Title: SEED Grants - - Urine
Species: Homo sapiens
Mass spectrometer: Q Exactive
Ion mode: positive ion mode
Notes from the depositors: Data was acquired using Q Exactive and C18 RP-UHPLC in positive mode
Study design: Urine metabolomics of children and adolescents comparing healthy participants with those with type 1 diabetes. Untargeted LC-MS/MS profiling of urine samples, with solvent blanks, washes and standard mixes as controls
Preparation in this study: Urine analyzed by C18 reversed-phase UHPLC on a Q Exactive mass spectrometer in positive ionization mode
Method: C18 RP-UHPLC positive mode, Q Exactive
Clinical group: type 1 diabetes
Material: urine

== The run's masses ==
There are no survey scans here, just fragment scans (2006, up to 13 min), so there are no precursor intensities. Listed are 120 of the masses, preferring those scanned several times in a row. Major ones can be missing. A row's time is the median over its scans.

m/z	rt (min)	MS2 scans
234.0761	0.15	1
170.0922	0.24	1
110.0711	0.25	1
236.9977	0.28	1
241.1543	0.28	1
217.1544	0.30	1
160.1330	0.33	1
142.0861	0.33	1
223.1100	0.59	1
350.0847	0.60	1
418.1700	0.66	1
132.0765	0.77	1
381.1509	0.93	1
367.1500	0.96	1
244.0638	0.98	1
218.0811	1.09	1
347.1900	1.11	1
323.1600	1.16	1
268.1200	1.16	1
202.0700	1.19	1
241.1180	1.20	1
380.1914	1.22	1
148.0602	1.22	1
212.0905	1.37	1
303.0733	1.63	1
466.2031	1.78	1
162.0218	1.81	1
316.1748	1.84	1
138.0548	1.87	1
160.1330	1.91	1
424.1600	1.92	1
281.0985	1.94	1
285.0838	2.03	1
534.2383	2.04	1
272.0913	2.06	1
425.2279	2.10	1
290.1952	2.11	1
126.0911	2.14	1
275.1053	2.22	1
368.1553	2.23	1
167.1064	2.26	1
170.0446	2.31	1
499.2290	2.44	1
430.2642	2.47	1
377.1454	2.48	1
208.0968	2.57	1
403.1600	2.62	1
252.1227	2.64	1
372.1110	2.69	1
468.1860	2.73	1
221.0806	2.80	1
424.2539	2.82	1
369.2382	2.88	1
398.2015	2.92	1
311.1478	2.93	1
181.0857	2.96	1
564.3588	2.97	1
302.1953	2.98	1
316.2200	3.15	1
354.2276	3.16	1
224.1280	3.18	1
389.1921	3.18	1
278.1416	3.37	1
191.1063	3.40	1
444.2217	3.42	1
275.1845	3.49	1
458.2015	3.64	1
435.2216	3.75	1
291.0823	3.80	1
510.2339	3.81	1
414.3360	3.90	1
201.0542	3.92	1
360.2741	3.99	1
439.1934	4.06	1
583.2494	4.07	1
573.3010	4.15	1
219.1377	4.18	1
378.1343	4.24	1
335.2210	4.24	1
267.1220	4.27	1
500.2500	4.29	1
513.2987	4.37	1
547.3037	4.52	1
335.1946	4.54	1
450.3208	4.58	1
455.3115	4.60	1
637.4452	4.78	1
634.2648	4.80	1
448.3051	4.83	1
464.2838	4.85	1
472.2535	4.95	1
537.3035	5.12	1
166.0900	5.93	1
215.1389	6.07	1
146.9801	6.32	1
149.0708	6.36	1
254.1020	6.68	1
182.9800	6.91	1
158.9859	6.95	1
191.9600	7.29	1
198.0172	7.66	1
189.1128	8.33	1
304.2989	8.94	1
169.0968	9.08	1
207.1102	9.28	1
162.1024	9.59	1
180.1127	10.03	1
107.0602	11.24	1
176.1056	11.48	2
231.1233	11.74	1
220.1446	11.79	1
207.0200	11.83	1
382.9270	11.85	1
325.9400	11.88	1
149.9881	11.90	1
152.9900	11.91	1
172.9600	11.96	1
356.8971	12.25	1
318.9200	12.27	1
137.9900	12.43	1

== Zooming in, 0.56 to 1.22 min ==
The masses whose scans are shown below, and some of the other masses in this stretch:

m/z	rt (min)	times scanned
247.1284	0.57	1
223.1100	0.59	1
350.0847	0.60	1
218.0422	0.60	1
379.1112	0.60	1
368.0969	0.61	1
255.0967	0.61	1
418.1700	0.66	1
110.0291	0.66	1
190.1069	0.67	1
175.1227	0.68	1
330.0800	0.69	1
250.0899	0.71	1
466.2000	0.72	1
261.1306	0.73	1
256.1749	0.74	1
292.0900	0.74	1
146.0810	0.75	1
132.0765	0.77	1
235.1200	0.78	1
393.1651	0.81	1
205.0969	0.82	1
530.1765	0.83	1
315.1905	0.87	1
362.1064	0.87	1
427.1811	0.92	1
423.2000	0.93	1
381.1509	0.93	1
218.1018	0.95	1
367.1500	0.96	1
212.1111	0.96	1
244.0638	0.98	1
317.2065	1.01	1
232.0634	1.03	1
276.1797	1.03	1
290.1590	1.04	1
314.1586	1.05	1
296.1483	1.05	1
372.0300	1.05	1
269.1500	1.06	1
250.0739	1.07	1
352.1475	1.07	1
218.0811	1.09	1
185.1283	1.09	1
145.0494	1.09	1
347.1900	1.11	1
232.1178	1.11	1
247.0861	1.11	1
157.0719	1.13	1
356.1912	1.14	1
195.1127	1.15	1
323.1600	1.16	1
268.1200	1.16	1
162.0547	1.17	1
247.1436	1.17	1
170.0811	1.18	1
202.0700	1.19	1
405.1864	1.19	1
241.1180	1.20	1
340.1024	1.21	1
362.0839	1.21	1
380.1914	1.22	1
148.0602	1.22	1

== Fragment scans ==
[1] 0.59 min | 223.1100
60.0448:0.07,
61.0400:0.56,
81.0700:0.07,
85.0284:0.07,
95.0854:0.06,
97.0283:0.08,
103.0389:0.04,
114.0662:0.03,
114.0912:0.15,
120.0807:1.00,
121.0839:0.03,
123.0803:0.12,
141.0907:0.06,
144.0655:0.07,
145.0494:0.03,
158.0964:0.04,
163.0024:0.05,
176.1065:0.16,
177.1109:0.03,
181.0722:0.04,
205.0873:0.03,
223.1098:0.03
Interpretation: By mass alone: 123.0803 C8H11O+, 114.0912 C6H12NO+, 95.0854 C7H11+, 81.0700 C6H9+, 60.0448 C2H6NO+. No confident formula. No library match.

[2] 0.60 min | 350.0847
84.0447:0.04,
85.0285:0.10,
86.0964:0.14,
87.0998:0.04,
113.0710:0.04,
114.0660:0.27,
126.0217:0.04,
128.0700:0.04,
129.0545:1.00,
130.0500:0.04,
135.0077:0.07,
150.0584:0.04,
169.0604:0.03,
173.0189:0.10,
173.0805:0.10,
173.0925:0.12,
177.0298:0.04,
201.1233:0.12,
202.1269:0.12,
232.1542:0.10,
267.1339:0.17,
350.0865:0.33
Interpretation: By mass alone: 173.0925 C7H13N2O3+, 129.0545 C6H9O3+, 114.0660 C4H8N3O+, 86.0964 C5H12N+, 85.0285 C4H5O2+. No confident formula. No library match.

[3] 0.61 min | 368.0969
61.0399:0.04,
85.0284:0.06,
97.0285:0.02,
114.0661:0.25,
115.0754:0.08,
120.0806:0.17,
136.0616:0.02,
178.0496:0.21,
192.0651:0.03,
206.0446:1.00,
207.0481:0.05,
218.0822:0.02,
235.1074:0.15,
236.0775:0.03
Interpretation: Likely formula C16H17NO9 ([M+H]+, ion C16H18NO9+).
Fragment ions:
85.0284 = C4H5O2+
115.0754 = C6H11O2+
120.0806 = C8H10N+
178.0496 = C9H8NO3+
206.0446 = C10H8NO4+

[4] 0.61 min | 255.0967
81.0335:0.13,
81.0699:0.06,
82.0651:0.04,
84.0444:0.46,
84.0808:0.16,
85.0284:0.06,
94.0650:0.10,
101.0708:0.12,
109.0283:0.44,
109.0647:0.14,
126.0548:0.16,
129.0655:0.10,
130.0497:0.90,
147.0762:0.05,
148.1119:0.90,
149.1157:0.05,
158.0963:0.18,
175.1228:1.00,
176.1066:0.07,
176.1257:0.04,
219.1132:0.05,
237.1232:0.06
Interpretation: The ion is C11H15N2O5+. Likely class: Carboxylic acids and derivatives.
Fragment ions:
81.0335 = C5H5O+
81.0699 = C6H9+
82.0651 = C5H8N+
84.0444 = C4H6NO+
84.0808 = C5H10N+
85.0284 = C4H5O2+
94.0650 = C6H8N+
101.0708 = C4H9N2O+
109.0283 = C6H5O2+
109.0647 = C7H9O+
126.0548 = C6H8NO2+
129.0655 = C5H9N2O2+
130.0497 = C5H8NO3+
147.0762 = C5H11N2O3+
148.1119 = C10H14N+

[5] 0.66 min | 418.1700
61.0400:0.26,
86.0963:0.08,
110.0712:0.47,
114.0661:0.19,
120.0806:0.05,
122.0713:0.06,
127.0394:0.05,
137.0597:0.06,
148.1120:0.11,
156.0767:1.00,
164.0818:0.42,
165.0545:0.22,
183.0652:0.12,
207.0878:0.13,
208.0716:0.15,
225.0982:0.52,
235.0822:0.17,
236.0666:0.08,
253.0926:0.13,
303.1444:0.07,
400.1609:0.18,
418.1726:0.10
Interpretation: [M+H]+ of C19H23N5O6; a weak lead is NC(CC(=O)O)C(=O)NC(Cc1cnc[nH]1)C(=O)NC(Cc1ccccc1)C(=O)O or something close to it.
Structure candidates for C19H23N5O6 [M+H]+, most likely first:
0.26 NC(CC(=O)O)C(=O)NC(Cc1cnc[nH]1)C(=O)NC(Cc1ccccc1)C(=O)O
0.74 other
Fragment ions:
86.0963 = C5H12N+
110.0712 = C5H8N3+
114.0661 = C4H8N3O+
120.0806 = C8H10N+
122.0713 = C6H8N3+
127.0394 = C6H7O3+
137.0597 = C8H9O2+
148.1120 = C10H14N+
156.0767 = C6H10N3O2+
164.0818 = C8H10N3O+
165.0545 = C9H9O3+
183.0652 = C9H11O4+
207.0878 = C9H11N4O2+
208.0716 = C9H10N3O3+
225.0982 = C9H13N4O3+
235.0822 = C10H11N4O3+
236.0666 = C10H10N3O4+
253.0926 = C10H13N4O4+
303.1444 = C15H19N4O3+
400.1609 = C19H22N5O5+
418.1726 = C19H24N5O6+ precursor

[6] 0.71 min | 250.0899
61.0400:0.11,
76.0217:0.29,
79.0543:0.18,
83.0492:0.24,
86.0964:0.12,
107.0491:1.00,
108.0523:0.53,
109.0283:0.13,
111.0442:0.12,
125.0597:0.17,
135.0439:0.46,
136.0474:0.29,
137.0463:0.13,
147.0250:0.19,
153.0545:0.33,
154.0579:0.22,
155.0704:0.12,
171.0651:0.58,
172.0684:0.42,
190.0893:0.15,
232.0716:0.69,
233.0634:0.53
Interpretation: Losses from the precursor: NH3 to 233.0634. By mass alone: 125.0597 C7H9O2+, 111.0442 C6H7O2+, 109.0283 C6H5O2+, 107.0491 C7H7O+, 86.0964 C5H12N+, 83.0492 C5H7O+, 79.0543 C6H7+. No confident formula. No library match.

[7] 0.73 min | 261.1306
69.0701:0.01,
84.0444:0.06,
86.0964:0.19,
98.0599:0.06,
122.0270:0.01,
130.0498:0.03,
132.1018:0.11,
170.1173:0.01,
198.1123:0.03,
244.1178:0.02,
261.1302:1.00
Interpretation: By mass alone: 132.1018 C6H14NO2+, 98.0599 C5H8NO+, 86.0964 C5H12N+, 84.0444 C4H6NO+. Commonly read as 86.0964 (leucine or isoleucine immonium), 84.0444 (glutamate or glutamine fragment), though other structures fit. No confident formula. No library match.

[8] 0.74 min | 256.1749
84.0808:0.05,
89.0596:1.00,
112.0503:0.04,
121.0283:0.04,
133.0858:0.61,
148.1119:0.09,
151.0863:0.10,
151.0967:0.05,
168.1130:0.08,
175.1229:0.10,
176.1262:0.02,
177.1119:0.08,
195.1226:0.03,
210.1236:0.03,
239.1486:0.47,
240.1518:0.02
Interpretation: [M+NH4]+ of C10H22O6; best candidate, uncertain: pentaethylene glycol, OCCOCCOCCOCCOCCO. Likely class: Organooxygen compounds.
Structure candidates for C10H22O6 [M+NH4]+, most likely first:
0.57 pentaethylene glycol, OCCOCCOCCOCCOCCO
0.43 other
Fragment ions:
89.0596 = C4H9O2+
133.0858 = C6H13O3+
151.0967 = C6H15O4+
177.1119 = C8H17O4+
239.1486 = C10H23O6+

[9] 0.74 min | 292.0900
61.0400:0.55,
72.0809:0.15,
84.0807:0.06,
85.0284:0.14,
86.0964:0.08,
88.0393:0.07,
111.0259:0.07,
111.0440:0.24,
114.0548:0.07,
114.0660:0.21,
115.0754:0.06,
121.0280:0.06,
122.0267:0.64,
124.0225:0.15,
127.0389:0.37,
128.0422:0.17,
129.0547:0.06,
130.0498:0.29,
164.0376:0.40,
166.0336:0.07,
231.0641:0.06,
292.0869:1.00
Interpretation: By mass alone: 130.0498 C5H8NO3+, 129.0547 C6H9O3+, 127.0389 C6H7O3+, 115.0754 C6H11O2+, 114.0660 C4H8N3O+, 114.0548 C5H8NO2+, 111.0440 C6H7O2+, 88.0393 C3H6NO2+, 86.0964 C5H12N+, 85.0284 C4H5O2+, 84.0807 C5H10N+, 72.0809 C4H10N+. No confident formula. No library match.

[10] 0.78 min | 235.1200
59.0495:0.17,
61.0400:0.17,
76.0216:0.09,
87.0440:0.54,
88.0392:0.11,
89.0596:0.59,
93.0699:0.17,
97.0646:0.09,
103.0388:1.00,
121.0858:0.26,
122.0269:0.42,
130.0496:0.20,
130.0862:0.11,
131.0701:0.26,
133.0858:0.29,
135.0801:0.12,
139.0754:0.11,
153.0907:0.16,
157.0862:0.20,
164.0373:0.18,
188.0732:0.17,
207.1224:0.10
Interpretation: By mass alone: 157.0862 C8H13O3+, 130.0862 C6H12NO2+, 97.0646 C6H9O+, 93.0699 C7H9+, 89.0596 C4H9O2+, 88.0392 C3H6NO2+, 87.0440 C4H7O2+, 59.0495 C3H7O+. Commonly read as 89.0596 (polyethylene glycol unit), though other structures fit. No confident formula. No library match.

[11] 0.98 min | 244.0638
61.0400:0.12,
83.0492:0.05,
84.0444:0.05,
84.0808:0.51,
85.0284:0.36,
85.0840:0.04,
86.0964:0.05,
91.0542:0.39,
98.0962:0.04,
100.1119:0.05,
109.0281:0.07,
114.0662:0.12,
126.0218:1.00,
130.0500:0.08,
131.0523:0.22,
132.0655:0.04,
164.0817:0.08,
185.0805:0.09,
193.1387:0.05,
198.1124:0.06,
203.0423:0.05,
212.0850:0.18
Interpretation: [M+H]+ of C10H13NO4S; best candidate, uncertain: phenylacetyltaurine, O=C(Cc1ccccc1)NCCS(=O)(=O)O.
Structure candidates for C10H13NO4S [M+H]+, most likely first:
0.57 phenylacetyltaurine, O=C(Cc1ccccc1)NCCS(=O)(=O)O
0.43 other
Fragment ions:
83.0492 = C5H7O+
84.0444 = C4H6NO+
84.0808 = C5H10N+
85.0284 = C4H5O2+
91.0542 = C7H7+
109.0281 = C6H5O2+
126.0218 = C2H8NO3S+
130.0500 = C5H8NO3+
131.0523 = C6H11OS+
132.0655 = C5H10NO3+
185.0805 = C9H13O4+

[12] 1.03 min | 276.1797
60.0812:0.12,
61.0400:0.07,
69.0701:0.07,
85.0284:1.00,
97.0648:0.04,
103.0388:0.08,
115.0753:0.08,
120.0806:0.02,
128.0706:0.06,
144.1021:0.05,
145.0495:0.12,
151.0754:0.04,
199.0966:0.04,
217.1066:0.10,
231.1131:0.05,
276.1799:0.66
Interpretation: acylcarnitine; CAR 6:0;O; C13H25NO5; [M+H]+.
Fragment ions:
60.0812 = C3H10N+
69.0701 = C5H9+
85.0284 = C4H5O2+
103.0388 = C4H7O3+
115.0753 = C6H11O2+
128.0706 = C6H10NO2+
144.1021 = C7H14NO2+
145.0495 = C6H9O4+
199.0966 = C10H15O4+
217.1066 = C10H17O5+
276.1799 = C13H26NO5+ precursor

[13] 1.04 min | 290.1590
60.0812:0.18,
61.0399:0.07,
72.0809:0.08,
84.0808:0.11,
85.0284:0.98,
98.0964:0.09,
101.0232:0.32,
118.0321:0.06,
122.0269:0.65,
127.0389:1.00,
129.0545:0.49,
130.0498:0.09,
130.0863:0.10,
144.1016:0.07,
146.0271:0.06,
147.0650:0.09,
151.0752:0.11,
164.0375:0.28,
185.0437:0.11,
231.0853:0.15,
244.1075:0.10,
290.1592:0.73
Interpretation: acylcarnitine; CAR 6:1;O2; C13H23NO6; [M+H]+.
Fragment ions:
60.0812 = C3H10N+
72.0809 = C4H10N+
84.0808 = C5H10N+
85.0284 = C4H5O2+
98.0964 = C6H12N+
101.0232 = C4H5O3+
127.0389 = C6H7O3+
129.0545 = C6H9O3+
130.0498 = C5H8NO3+
130.0863 = C6H12NO2+
144.1016 = C7H14NO2+
147.0650 = C6H11O4+
151.0752 = C9H11O2+
231.0853 = C10H15O6+
290.1592 = C13H24NO6+ precursor

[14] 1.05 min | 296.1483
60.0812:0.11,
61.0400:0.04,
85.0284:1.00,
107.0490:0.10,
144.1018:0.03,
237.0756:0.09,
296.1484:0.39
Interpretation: The ion is C15H22NO5+. Likely class: Fatty Acyls.
Structure candidates for C15H21NO5 [M+H]+, most likely first:
0.28 4-hydroxyphenylacetoylcarnitine, C[N+](C)(C)CC(CC(=O)[O-])OC(=O)Cc1ccc(O)cc1
0.03 C[N+](C)(C)CC(CC(=O)[O-])OC(=O)Cc1cccc(O)c1 (in silico)
0.69 other
Fragment ions:
60.0812 = C3H10N+
85.0284 = C4H5O2+
107.0490 = C7H7O+
237.0756 = C12H13O5+
296.1484 = C15H22NO5+ precursor

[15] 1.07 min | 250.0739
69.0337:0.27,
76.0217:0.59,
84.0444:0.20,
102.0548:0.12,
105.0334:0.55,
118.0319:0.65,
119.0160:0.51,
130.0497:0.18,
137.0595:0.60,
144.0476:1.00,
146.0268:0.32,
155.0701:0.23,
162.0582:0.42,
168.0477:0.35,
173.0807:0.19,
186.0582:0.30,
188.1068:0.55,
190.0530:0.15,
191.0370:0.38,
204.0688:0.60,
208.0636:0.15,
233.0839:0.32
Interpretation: Likely formula C9H15NO5S ([M+H]+, ion C9H16NO5S+). Likely class: Carboxylic acids and derivatives.
Structure candidates for C9H15NO5S [M+H]+, most likely first:
0.15 CC(=O)NC(CSCC(C)C(=O)O)C(=O)O
0.10 3-[(2R)-2-acetamido-2-carboxyethyl]sulfanylbutanoic acid, CC(=O)NC(CSC(C)CC(=O)O)C(=O)O
0.75 other
Fragment ions:
69.0337 = C4H5O+
76.0217 = C2H6NS+
84.0444 = C4H6NO+
102.0548 = C4H8NO2+
105.0334 = C7H5O+
118.0319 = C4H8NOS+
119.0160 = C4H7O2S+
130.0497 = C5H8NO3+
137.0595 = C8H9O2+
144.0476 = C6H10NOS+
146.0268 = C5H8NO2S+
155.0701 = C8H11O3+
162.0582 = C6H12NO2S+
168.0477 = C8H10NOS+
173.0807 = C8H13O4+
186.0582 = C8H12NO2S+
190.0530 = C7H12NO3S+
191.0370 = C7H11O4S+
204.0688 = C8H14NO3S+
208.0636 = C7H14NO4S+

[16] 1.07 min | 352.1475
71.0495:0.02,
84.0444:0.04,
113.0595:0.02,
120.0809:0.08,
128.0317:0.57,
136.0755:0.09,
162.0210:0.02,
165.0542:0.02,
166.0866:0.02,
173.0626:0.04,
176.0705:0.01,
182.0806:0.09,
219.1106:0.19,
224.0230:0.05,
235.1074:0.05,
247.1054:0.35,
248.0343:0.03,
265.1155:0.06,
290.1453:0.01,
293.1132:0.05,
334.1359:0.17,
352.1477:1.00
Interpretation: Likely formula C14H23N3O6 ([M+Na]+, ion C14H23N3NaO6+).
Fragment ions:
84.0444 = C4H6NO+
120.0809 = C8H10N+
128.0317 = C3H7NNaO3+
136.0755 = C8H10NO+
182.0806 = C9H12NO3+
219.1106 = C10H16N2NaO2+
235.1074 = C12H15N2O3+
247.1054 = C11H16N2NaO3+
265.1155 = C11H18N2NaO4+
293.1132 = C14H17N2O5+
334.1359 = C14H21N3NaO5+
352.1477 = C14H23N3NaO6+ precursor

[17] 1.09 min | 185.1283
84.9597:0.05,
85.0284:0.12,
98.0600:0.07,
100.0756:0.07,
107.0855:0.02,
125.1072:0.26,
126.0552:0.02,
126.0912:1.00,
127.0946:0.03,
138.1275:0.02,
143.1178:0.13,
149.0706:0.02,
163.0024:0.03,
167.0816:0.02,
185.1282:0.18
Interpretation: Likely formula C9H16N2O2 ([M+H]+, ion C9H17N2O2+).
Structure candidates for C9H16N2O2 [M+H]+, most likely first:
0.48 N-[3-(2-oxopyrrolidin-1-yl)propyl]acetamide, CC(=O)NCCCN1CCCC1=O
0.52 other
Fragment ions:
85.0284 = C4H5O2+
98.0600 = C5H8NO+
100.0756 = C5H10NO+
125.1072 = C7H13N2+
126.0912 = C7H12NO+
143.1178 = C7H15N2O+
185.1282 = C9H17N2O2+ precursor

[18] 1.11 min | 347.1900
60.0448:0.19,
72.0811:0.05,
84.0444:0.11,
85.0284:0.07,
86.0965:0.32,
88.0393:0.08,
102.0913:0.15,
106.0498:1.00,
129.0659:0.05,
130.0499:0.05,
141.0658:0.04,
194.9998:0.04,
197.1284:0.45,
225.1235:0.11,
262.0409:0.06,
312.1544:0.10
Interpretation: Likely formula C14H23N3O6 ([M+NH4]+, ion C14H27N4O6+).
Structure candidates, most likely first:
0.05 Gln-Ile-Ser, CCC(C)C(NC(=O)C(N)CCC(N)=O)C(=O)NC(CO)C(=O)O as [M+H]+
0.05 Gln-Leu-Ser, CC(C)CC(NC(=O)C(N)CCC(N)=O)C(=O)NC(CO)C(=O)O as [M+H]+
0.04 CC(C)CC(NC(=O)C1CCC(=O)N1)C(=O)NC(CO)C(=O)O as [M+NH4]+ (in silico)
0.86 other
Fragment ions:
60.0448 = C2H6NO+
72.0811 = C4H10N+
84.0444 = C4H6NO+
85.0284 = C4H5O2+
86.0965 = C5H12N+
88.0393 = C3H6NO2+
102.0913 = C5H12NO+
106.0498 = C3H8NO3+
129.0659 = C5H9N2O2+
130.0499 = C5H8NO3+
141.0658 = C6H9N2O2+
197.1284 = C10H17N2O2+
225.1235 = C11H17N2O3+
312.1544 = C14H22N3O5+

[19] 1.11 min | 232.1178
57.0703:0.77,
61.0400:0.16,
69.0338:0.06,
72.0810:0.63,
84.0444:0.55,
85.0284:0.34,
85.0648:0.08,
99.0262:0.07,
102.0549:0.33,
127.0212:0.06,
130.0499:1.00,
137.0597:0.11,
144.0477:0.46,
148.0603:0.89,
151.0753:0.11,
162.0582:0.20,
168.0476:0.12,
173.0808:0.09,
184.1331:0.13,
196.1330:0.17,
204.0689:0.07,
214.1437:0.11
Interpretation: Likely formula C10H17NO5 ([M+H]+, ion C10H18NO5+). Likely class: Carboxylic acids and derivatives.
Structure candidates for C10H17NO5 [M+H]+, most likely first:
0.19 CC(C)CC(=O)NC(CCC(=O)O)C(=O)O
0.10 2-(2-methylbutanoylamino)pentanedioic acid, CCC(C)C(=O)NC(CCC(=O)O)C(=O)O
0.71 other
Fragment ions:
57.0703 = C4H9+
69.0338 = C4H5O+
72.0810 = C4H10N+
84.0444 = C4H6NO+
85.0284 = C4H5O2+
85.0648 = C5H9O+
102.0549 = C4H8NO2+
130.0499 = C5H8NO3+
137.0597 = C8H9O2+
148.0603 = C5H10NO4+
151.0753 = C9H11O2+
173.0808 = C8H13O4+

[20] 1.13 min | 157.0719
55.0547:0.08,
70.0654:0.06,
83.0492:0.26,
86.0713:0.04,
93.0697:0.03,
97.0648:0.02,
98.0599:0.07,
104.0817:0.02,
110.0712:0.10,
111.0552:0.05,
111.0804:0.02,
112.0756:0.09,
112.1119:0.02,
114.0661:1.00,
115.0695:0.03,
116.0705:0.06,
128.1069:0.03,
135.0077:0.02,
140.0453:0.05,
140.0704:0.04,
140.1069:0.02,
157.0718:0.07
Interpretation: The ion is C5H9N4O2+.
Fragment ions:
70.0654 = C4H8N+
86.0713 = C3H8N3+
114.0661 = C4H8N3O+
140.0453 = C5H6N3O2+
157.0718 = C5H9N4O2+ precursor

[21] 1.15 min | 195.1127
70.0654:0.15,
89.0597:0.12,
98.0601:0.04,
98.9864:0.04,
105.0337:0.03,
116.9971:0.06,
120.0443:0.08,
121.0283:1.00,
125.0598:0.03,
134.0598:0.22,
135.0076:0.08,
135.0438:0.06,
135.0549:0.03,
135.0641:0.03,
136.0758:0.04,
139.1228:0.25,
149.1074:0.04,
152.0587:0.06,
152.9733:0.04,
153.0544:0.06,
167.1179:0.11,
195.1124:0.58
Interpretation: The ion is C10H15N2O2+.
Fragment ions:
70.0654 = C4H8N+
98.0601 = C5H8NO+
120.0443 = C7H6NO+
121.0283 = C7H5O2+
134.0598 = C8H8NO+
135.0438 = C8H7O2+
139.1228 = C8H15N2+
149.1074 = C9H13N2+
167.1179 = C9H15N2O+
195.1124 = C10H15N2O2+ precursor

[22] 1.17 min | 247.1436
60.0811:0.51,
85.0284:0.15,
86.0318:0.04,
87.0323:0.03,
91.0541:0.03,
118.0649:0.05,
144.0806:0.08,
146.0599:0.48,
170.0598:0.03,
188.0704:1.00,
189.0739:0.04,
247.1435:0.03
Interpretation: [M+H]+, C14H18N2O2, C[N+](C)(C)C(Cc1c[nH]c2ccccc12)C(=O)[O-], Hypaphorine [level 2]. Class: Organic acids and derivatives > Carboxylic acids and derivatives.
Fragment ions:
60.0811 = C3H10N+ protonated trimethylamine
118.0649 = C8H8N+
144.0806 = C10H10N+
146.0599 = C9H8NO+
170.0598 = C11H8NO+
188.0704 = C11H10NO2+
247.1435 = C14H19N2O2+ precursor

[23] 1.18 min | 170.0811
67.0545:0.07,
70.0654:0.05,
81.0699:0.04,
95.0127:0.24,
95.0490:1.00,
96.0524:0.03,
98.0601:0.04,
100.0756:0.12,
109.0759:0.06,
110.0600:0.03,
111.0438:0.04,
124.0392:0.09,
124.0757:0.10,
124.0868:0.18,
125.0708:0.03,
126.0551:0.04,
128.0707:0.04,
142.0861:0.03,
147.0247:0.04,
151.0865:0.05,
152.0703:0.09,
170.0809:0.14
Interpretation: Likely formula C8H11NO3 ([M+H]+, ion C8H12NO3+).
Structure candidates for C8H11NO3 [M+H]+, most likely first:
0.11 2-[[(2E,4E)-hexa-2,4-dienoyl]amino]acetic acid, CC=CC=CC(=O)NCC(=O)O (in silico)
0.89 other
Fragment ions:
67.0545 = C5H7+
70.0654 = C4H8N+
81.0699 = C6H9+
95.0127 = C5H3O2+
95.0490 = C6H7O+
98.0601 = C5H8NO+
100.0756 = C5H10NO+
124.0392 = C6H6NO2+
124.0757 = C7H10NO+
126.0551 = C6H8NO2+
152.0703 = C8H10NO2+
170.0809 = C8H12NO3+ precursor

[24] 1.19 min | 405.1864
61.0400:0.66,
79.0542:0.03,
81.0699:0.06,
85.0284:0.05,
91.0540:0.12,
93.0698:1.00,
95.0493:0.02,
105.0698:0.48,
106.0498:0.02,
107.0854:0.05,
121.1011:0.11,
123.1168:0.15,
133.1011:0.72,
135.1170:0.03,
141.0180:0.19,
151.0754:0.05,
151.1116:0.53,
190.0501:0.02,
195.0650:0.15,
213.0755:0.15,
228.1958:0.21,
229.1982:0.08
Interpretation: Ranked ion formulas (unconfirmed): C17H29N2O9+ 0.72. Assuming C17H29N2O9+: peaks explained: 228.1958 C13H26NO2+, 213.0755 C10H13O5+, 195.0650 C10H11O4+, 151.1116 C10H15O+, 151.0754 C9H11O2+, 141.0180 C6H5O4+, 133.1011 C10H13+, 123.1168 C9H15+, 121.1011 C9H13+, 107.0854 C8H11+, 105.0698 C8H9+, 93.0698 C7H9+, 91.0540 C7H7+, 85.0284 C4H5O2+, 81.0699 C6H9+. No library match.

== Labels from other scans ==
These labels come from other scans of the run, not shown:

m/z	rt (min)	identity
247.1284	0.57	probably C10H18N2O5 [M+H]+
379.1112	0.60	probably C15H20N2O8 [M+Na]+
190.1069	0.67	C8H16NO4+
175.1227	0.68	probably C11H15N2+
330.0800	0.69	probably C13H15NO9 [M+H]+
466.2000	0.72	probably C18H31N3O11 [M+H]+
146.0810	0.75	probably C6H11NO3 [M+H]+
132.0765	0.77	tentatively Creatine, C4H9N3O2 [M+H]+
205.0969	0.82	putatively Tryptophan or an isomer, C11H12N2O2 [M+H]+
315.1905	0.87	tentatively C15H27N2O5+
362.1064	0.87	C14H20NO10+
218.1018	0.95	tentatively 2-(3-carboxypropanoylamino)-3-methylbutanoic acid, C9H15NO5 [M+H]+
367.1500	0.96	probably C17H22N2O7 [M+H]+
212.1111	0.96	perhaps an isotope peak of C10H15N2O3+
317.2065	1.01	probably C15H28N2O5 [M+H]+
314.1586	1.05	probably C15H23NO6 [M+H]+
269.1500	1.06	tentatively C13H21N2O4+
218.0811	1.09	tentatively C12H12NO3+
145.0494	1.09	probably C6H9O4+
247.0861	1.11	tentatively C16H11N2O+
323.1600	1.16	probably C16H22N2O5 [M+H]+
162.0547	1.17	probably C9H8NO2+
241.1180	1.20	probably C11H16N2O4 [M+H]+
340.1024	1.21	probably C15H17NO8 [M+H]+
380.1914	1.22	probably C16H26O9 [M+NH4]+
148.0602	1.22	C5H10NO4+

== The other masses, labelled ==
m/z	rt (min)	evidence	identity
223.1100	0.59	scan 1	not assigned
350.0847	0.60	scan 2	not assigned
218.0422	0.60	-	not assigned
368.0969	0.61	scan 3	probably C16H17NO9 [M+H]+
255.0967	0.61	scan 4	C11H15N2O5+
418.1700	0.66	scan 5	tentatively NC(CC(=O)O)C(=O)NC(Cc1cnc[nH]1)C(=O)NC(Cc1ccccc1)C(=O)O or an isomer, C19H23N5O6 [M+H]+
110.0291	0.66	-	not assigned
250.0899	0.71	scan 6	not assigned
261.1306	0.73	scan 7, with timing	probably [M+Na]+ of the molecule that gives 256.1749 (tentatively pentaethylene glycol), usually a lab contaminant
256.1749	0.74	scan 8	tentatively pentaethylene glycol, C10H22O6 [M+NH4]+, usually a lab contaminant
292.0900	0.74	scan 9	not assigned
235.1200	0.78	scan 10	not assigned
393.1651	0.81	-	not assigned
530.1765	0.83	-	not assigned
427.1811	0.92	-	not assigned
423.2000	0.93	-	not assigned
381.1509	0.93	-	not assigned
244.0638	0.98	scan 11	tentatively phenylacetyltaurine, C10H13NO4S [M+H]+
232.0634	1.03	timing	probably [M+H-H2O]+ of the molecule that gives 250.0739 (C9H15NO5S)
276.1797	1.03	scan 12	CAR 6:0;O, C13H25NO5 [M+H]+
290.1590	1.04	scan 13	CAR 6:1;O2, C13H23NO6 [M+H]+
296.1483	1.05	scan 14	C15H22NO5+
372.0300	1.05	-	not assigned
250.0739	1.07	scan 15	probably C9H15NO5S [M+H]+
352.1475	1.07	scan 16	probably C14H23N3O6 [M+Na]+
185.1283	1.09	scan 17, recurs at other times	probably C9H16N2O2 [M+H]+ (perhaps background, or a peak's tail)
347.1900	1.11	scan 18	probably C14H23N3O6 [M+NH4]+
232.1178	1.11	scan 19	probably C10H17NO5 [M+H]+
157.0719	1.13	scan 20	C5H9N4O2+
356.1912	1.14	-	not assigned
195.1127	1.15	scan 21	C10H15N2O2+
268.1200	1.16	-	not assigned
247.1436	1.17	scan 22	putatively Hypaphorine, C14H18N2O2 [M+H]+
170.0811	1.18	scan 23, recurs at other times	probably C8H11NO3 [M+H]+ (perhaps background, or a peak's tail)
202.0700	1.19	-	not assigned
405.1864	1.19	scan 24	not assigned
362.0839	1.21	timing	probably [M+Na]+ of the molecule that gives 340.1024 (C15H17NO8)

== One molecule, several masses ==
- At 0.74 min, 2 masses probably come from one molecule, tentatively pentaethylene glycol (C10H22O6), usually a lab contaminant: 256.1749 [M+NH4]+ and 261.1306 [M+Na]+.
- At 1.07 min, 2 masses probably come from one molecule, C9H15NO5S: 250.0739 [M+H]+ and 232.0634 [M+H-H2O]+.
- At 1.21 min, 2 masses probably come from one molecule, C15H17NO8: 340.1024 [M+H]+ and 362.0839 [M+Na]+.